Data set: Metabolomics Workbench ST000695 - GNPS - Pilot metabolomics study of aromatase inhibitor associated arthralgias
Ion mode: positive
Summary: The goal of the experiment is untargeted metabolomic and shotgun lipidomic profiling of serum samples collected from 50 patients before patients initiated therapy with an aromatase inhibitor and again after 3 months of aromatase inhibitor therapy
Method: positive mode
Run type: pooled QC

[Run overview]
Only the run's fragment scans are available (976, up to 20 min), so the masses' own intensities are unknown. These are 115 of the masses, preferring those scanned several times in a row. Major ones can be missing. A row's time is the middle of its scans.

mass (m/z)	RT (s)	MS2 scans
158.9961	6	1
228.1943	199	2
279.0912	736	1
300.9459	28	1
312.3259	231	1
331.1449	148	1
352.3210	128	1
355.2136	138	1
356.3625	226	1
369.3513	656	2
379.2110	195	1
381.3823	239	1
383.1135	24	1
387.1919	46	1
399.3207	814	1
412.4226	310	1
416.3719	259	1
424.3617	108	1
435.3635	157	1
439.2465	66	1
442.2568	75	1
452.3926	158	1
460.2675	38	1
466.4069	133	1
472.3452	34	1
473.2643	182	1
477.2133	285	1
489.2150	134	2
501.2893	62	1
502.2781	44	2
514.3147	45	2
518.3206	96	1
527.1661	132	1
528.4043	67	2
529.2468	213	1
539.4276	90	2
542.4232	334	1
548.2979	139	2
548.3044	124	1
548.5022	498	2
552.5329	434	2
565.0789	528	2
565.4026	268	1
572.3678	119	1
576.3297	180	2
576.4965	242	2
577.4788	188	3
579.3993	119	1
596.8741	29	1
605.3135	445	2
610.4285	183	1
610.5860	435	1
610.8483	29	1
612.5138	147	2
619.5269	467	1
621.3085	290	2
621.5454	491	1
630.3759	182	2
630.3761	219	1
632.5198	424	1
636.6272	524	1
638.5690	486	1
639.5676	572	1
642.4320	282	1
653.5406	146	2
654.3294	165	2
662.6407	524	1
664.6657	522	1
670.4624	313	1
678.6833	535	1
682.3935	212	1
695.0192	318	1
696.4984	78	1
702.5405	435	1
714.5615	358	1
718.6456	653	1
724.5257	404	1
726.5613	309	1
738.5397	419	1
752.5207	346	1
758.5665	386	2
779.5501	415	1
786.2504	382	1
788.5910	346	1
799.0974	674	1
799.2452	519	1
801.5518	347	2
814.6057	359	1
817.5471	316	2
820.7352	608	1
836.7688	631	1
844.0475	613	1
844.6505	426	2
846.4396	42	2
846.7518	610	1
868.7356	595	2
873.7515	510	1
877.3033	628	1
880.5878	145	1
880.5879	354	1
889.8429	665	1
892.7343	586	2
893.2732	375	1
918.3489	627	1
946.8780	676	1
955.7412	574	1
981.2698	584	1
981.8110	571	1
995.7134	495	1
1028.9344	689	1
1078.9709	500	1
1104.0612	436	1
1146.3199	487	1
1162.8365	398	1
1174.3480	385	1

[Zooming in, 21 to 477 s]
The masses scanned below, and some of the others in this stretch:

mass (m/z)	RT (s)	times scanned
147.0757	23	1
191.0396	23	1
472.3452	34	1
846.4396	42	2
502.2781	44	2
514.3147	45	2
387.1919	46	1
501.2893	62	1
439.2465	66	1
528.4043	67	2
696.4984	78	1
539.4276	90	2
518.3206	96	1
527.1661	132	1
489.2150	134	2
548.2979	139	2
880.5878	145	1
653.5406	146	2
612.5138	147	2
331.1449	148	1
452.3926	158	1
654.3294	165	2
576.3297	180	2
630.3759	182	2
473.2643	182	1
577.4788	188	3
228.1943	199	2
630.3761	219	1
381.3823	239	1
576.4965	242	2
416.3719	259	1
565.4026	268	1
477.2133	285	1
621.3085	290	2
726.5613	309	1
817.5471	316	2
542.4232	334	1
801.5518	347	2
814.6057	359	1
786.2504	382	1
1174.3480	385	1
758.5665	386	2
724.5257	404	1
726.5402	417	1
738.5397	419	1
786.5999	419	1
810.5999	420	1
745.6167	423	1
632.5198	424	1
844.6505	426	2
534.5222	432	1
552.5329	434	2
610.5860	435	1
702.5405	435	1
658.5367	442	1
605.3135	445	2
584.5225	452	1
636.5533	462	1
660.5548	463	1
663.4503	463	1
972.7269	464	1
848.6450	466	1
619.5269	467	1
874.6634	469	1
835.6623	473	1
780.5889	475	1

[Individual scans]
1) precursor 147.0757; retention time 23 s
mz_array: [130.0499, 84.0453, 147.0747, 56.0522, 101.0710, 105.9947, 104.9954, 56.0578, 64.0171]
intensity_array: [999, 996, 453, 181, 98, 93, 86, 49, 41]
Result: [M+H]+ of C5H10N2O3, probably Glutamine, NC(=O)CCC(N)C(=O)O. Confidence 0.90. Likely class: Carboxylic acids and derivatives.
Assigned peaks: 84.0453 = C4H6NO+ | 101.0710 = C4H9N2O+ | 130.0499 = C5H8NO3+
Possible structures for C5H10N2O3 [M+H]+ (probability): Glutamine, NC(=O)CCC(N)C(=O)O: 90% | other: 10%

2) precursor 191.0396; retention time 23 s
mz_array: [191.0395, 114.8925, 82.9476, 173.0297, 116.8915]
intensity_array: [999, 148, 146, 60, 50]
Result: Appears at about the same time as scan 1, and the two masses fit one molecule, C5H10N2O3, as [M+H]+ there and [M+2Na-H]+ here. From this scan alone: Likely inorganic or metal-containing ion. Confidence 0.65.

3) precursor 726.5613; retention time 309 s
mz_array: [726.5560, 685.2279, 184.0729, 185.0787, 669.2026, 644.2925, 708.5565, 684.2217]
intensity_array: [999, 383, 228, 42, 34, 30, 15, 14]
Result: Tentative composition C41H78N2O6P+. What was isolated is the M+1 isotope of that ion.

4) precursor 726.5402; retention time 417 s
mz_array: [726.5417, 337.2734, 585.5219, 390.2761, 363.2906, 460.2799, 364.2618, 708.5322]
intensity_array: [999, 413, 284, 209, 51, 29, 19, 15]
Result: Lipid PE O-36:4 (C41H76NO7P, [M+H]+); chains and positions are not fixed. Confidence 0.99.
Assigned peaks: 337.2734 = C21H37O3+ | 363.2906 = C23H39O3+ | 364.2618 = C18H39NO4P+ | 390.2761 = C20H41NO4P+ | 726.5417 = C41H77NO7P+ precursor

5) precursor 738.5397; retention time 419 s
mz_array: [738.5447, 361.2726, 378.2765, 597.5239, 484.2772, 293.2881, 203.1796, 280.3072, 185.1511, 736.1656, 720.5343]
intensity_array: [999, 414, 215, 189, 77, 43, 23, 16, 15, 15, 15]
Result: C42H77NO7P+; most likely C42H76NO7P as [M+H]+. No structure assigned. Confidence 0.99. Likely class: Glycerophospholipids.
Assigned peaks: 203.1796 = C15H23+ | 361.2726 = C23H37O3+ | 378.2765 = C19H41NO4P+ | 597.5239 = C40H69O3+ | 738.5447 = C42H77NO7P+ precursor

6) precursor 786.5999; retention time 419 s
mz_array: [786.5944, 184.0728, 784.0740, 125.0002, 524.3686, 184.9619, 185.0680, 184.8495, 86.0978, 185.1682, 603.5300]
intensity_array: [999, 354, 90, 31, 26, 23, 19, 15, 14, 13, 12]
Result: Fragments are those of a phosphatidylcholine. Mass fits PC 36:2, C44H84NO8P, as [M+H]+. Sum composition; the individual chains are not resolved.
Assigned peaks: 125.0002 = C2H6O4P+ | 184.0728 = C5H15NO4P+ | 786.5944 = C44H85NO8P+ precursor

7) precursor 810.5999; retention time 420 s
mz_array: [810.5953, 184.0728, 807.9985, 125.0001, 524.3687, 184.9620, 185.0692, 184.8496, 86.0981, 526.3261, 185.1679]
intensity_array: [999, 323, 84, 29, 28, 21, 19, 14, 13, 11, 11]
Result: [M+H]+ of PC 38:4, C46H84NO8P (rule-based lipid annotation). Sum composition; the individual chains are not resolved.
Assigned peaks: 125.0001 = C2H6O4P+ | 184.0728 = C5H15NO4P+ | 810.5953 = C46H85NO8P+ precursor

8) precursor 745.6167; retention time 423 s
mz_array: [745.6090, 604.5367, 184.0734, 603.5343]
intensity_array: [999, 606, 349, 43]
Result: [M+H]+ of SM 37:1;O2, C42H85N2O6P (rule-based lipid annotation). Only the total of carbons and double bonds is known.
Assigned peaks: 184.0734 = C5H15NO4P+

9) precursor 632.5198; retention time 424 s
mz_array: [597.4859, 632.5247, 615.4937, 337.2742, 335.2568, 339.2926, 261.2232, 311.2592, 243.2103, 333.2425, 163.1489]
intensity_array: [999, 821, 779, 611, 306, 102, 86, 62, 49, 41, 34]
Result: Lipid: DG 18:2_18:3 (C39H66O5, [M+NH4]+).
Assigned peaks: 243.2103 = C18H27+ | 261.2232 = C18H29O+ | 311.2592 = C19H35O3+ | 333.2425 = C21H33O3+ | 337.2742 = C21H37O3+ | 339.2926 = C24H37N+• | 597.4859 = C39H65O4+ | 632.5247 = C39H70NO5+ precursor

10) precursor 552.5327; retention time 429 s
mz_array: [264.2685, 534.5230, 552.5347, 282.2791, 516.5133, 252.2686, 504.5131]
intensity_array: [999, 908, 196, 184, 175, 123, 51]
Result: Level 3: Cer 18:1;O2/17:0 | C35H69NO3 | [M+H]+. Double-bond positions are not determined.
Assigned peaks: 252.2686 = C17H34N+ | 264.2685 = C18H34N+ | 282.2791 = C18H36NO+ | 504.5131 = C34H66NO+ | 516.5133 = C35H66NO+ | 534.5230 = C35H68NO2+ | 552.5347 = C35H70NO3+ precursor

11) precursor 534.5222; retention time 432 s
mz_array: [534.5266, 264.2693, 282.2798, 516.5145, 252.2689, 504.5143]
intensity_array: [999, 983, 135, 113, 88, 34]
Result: Comes out with scan 10, and the two masses fit one molecule, C35H69NO3, as [M+H]+ there and [M+H-H2O]+ here. The ion is then C35H68NO2+.
Assigned peaks: 252.2689 = C17H34N+ | 264.2693 = C18H34N+ | 282.2798 = C18H36NO+ | 516.5145 = C35H66NO+ | 534.5266 = C35H68NO2+ precursor

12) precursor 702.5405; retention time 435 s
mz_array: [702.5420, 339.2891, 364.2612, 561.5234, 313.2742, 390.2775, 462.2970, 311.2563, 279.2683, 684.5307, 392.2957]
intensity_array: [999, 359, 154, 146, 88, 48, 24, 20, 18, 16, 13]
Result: C39H77NO7P+; most likely C39H76NO7P as [M+H]+. No structure assigned. Confidence 1.00. Likely class: Glycerophospholipids.
Assigned peaks: 279.2683 = C19H35O+ | 313.2742 = C19H37O3+ | 339.2891 = C21H39O3+ | 364.2612 = C18H39NO4P+ | 390.2775 = C20H41NO4P+ | 462.2970 = C23H45NO6P+ | 561.5234 = C37H69O3+ | 684.5307 = C39H75NO6P+ | 702.5420 = C39H77NO7P+ precursor

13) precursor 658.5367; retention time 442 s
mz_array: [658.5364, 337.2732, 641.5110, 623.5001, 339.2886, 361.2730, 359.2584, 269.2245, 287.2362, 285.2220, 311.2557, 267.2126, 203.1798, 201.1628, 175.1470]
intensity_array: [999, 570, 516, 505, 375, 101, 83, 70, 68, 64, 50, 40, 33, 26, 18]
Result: DG 38:6, C41H68O5, [M+NH4]+; diacylglycerol by its class-specific fragments.
Assigned peaks: 203.1798 = C15H23+ | 267.2126 = C20H27+ | 285.2220 = C20H29O+ | 287.2362 = C20H31O+ | 337.2732 = C21H37O3+ | 339.2886 = C21H39O3+ | 359.2584 = C23H35O3+ | 361.2730 = C23H37O3+ | 658.5364 = C41H72NO5+ precursor

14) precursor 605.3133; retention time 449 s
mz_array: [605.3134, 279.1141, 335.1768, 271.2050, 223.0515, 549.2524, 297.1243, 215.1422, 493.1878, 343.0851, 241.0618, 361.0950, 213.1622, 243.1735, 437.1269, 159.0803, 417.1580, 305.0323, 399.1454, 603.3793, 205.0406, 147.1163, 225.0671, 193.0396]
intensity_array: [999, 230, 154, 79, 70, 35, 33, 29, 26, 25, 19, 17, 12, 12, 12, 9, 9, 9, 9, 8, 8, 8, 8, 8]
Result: C33H50O6P2, seen as [M+H]+. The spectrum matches Bis (2,4-di-tert-butylphenyl) pentaerythritol diphosphite, CC(C)(C)c1ccc(OP2OCC3(CO2)COP(Oc2ccc(C(C)(C)C)cc2C(C)(C)C)OC3)c(C(C)(C)C)c1 (MSI level 2). No standard was run, so an isomer is possible.
Assigned peaks: 159.0803 = C11H11O+ | 223.0515 = C11H12O3P+ | 271.2050 = C19H27O+ | 605.3134 = C33H51O6P2+ precursor

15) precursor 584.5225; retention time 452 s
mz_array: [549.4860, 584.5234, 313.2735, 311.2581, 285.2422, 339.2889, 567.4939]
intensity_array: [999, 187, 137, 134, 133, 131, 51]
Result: C35H70NO5+; most likely C35H66O5 as [M+NH4]+. No structure assigned. Confidence 1.00. Likely class: Glycerolipids.
Assigned peaks: 285.2422 = C17H33O3+ | 311.2581 = C19H35O3+ | 313.2735 = C19H37O3+ | 339.2889 = C21H39O3+ | 549.4860 = C35H65O4+ | 584.5234 = C35H70NO5+ precursor

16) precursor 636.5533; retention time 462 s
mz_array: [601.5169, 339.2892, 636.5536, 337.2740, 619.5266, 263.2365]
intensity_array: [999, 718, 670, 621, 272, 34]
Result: [M+NH4]+ of DG 18:1_18:2, C39H70O5 (rule-based lipid annotation).
Assigned peaks: 337.2740 = C21H37O3+ | 339.2892 = C21H39O3+ | 636.5536 = C39H74NO5+ precursor

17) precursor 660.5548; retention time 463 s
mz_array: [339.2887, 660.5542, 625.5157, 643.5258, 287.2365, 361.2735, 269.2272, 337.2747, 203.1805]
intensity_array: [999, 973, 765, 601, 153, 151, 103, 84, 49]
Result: Lipid: DG 18:1_20:4 (C41H70O5, [M+NH4]+). Chain lengths come from the fragments; sn-positions and double-bond positions are open.
Assigned peaks: 203.1805 = C15H23+ | 269.2272 = C20H29+ | 287.2365 = C20H31O+ | 337.2747 = C21H37O3+ | 339.2887 = C21H39O3+ | 361.2735 = C23H37O3+ | 660.5542 = C41H74NO5+ precursor

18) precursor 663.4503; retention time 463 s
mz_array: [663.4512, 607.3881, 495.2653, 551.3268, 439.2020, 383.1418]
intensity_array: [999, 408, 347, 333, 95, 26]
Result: Putatively Tris(2,4-di-tert-butylphenyl)phosphate (C42H63O4P, [M+H]+): CC(C)(C)c1cc(C(C)(C)C)ccc1OP(=O)(Oc1ccc(C(C)(C)C)cc1C(C)(C)C)Oc1ccc(C(C)(C)C)cc1C(C)(C)C A positional isomer or stereoisomer could give the same spectrum. Belongs to Organic acids and derivatives / Organic phosphoric acids and derivatives.
Assigned peaks: 383.1418 = C22H24O4P+ | 439.2020 = C26H32O4P+ | 495.2653 = C30H40O4P+ | 551.3268 = C34H48O4P+ | 663.4512 = C42H64O4P+ precursor

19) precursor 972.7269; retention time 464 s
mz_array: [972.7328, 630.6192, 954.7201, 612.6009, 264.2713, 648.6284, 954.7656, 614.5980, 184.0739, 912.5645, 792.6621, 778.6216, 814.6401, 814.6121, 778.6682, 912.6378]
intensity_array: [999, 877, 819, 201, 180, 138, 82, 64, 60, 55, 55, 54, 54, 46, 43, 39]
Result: Tentative: Hex2Cer 18:1;O2/24:1 (C54H101NO13, [M+H]+). (dihexosylceramide).
Assigned peaks: 630.6192 = C42H80NO2+ | 972.7328 = C54H102NO13+ precursor

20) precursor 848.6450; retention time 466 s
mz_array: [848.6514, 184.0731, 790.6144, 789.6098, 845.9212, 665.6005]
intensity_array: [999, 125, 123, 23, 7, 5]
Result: [M+H]+ of PC O-42:6, C50H90NO7P (rule-based lipid annotation). Sum composition; the individual chains are not resolved.
Assigned peaks: 184.0731 = C5H15NO4P+ | 789.6098 = C47H84NO6P+• | 790.6144 = C47H85NO6P+ | 848.6514 = C50H91NO7P+ precursor

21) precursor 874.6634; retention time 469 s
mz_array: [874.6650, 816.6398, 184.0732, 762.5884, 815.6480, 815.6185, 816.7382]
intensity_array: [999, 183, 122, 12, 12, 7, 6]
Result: Level 3: PC O-44:7 | C52H92NO7P | [M+H]+. Sum composition; the individual chains are not resolved.
Assigned peaks: 184.0732 = C5H15NO4P+ | 816.6398 = C50H89O6P+• | 874.6650 = C52H93NO7P+ precursor

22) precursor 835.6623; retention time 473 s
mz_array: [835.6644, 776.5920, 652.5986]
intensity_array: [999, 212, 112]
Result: Lipid SM 42:2;O2 (C47H93N2O6P, [M+Na]+); chains and positions are not fixed. Confidence 0.95.
Assigned peaks: 776.5920 = C44H84NNaO6P+ | 835.6644 = C47H93N2NaO6P+ precursor

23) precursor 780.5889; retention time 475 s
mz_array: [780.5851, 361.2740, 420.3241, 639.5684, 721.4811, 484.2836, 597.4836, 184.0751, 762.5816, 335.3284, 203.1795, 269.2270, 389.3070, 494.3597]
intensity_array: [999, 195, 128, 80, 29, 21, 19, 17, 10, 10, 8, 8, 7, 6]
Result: Precursor ion composition C45H83NO7P+; no structure assigned.
Assigned peaks: 184.0751 = C12H10NO+ | 203.1795 = C15H23+ | 361.2740 = C23H37O3+ | 420.3241 = C22H47NO4P+ | 484.2836 = C25H43NO6P+ | 597.4836 = C32H70O7P+ | 762.5816 = C45H81NO6P+ | 780.5851 = C45H83NO7P+ precursor

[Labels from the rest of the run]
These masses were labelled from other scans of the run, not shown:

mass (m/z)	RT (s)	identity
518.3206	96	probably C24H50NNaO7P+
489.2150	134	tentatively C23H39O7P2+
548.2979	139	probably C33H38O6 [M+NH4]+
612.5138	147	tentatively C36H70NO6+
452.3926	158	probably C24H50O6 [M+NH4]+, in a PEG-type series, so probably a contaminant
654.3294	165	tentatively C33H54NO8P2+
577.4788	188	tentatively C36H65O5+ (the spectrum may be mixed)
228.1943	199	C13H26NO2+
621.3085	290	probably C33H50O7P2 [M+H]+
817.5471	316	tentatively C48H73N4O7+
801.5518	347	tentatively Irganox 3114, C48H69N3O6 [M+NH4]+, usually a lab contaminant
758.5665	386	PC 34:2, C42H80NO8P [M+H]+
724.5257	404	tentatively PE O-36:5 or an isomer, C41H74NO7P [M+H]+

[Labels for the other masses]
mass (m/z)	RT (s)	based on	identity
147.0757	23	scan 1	likely Glutamine, C5H10N2O3 [M+H]+
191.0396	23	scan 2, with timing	probably [M+2Na-H]+ of the molecule that gives 147.0757 (likely Glutamine)
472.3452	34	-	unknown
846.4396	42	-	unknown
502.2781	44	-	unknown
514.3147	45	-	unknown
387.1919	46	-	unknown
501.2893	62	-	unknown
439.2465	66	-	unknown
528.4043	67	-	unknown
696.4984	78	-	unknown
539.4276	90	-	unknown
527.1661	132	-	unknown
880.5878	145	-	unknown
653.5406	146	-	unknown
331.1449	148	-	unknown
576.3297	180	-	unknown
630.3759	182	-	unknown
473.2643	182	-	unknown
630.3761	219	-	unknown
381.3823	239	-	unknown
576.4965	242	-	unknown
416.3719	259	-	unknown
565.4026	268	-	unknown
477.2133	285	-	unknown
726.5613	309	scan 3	perhaps an isotope peak of C41H78N2O6P+
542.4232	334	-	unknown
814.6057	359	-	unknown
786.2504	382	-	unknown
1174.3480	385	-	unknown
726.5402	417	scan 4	PE O-36:4, C41H76NO7P [M+H]+
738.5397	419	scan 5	probably C42H76NO7P [M+H]+
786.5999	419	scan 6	PC 36:2, C44H84NO8P [M+H]+
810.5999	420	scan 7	PC 38:4, C46H84NO8P [M+H]+
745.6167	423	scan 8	SM 37:1;O2, C42H85N2O6P [M+H]+
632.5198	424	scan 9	DG 18:2_18:3, C39H66O5 [M+NH4]+
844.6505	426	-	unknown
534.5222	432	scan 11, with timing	probably [M+H-H2O]+ of the molecule that gives 552.5329 (Cer 18:1;O2/17:0)
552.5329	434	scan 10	Cer 18:1;O2/17:0, C35H69NO3 [M+H]+
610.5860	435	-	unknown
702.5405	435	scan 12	probably C39H76NO7P [M+H]+
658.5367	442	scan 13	DG 38:6, C41H68O5 [M+NH4]+
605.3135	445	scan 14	putatively Bis (2,4-di-tert-butylphenyl) pentaerythritol diphosphite, C33H50O6P2 [M+H]+, usually a lab contaminant
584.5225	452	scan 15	probably C35H66O5 [M+NH4]+
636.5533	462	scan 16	DG 18:1_18:2, C39H70O5 [M+NH4]+
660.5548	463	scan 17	DG 18:1_20:4, C41H70O5 [M+NH4]+
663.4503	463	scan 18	putatively Tris(2,4-di-tert-butylphenyl)phosphate, C42H63O4P [M+H]+, usually a lab contaminant
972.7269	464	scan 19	tentatively Hex2Cer 18:1;O2/24:1 or an isomer, C54H101NO13 [M+H]+
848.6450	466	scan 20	PC O-42:6, C50H90NO7P [M+H]+
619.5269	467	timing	probably [M+H]+ of the molecule that gives 636.5533 (DG 18:1_18:2)
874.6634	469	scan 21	PC O-44:7, C52H92NO7P [M+H]+
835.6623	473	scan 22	SM 42:2;O2, C47H93N2O6P [M+Na]+
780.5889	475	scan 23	C45H83NO7P+

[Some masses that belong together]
- At 23 s, 2 masses probably come from one molecule, likely Glutamine (C5H10N2O3): 147.0757 [M+H]+ and 191.0396 [M+2Na-H]+.
- At 434 s, 2 masses probably come from one molecule, Cer 18:1;O2/17:0 (C35H69NO3): 552.5329 [M+H]+ and 534.5222 [M+H-H2O]+.
- At 462 s, 2 masses probably come from one molecule, DG 18:1_18:2 (C39H70O5): 636.5533 [M+NH4]+ and 619.5269 [M+H]+.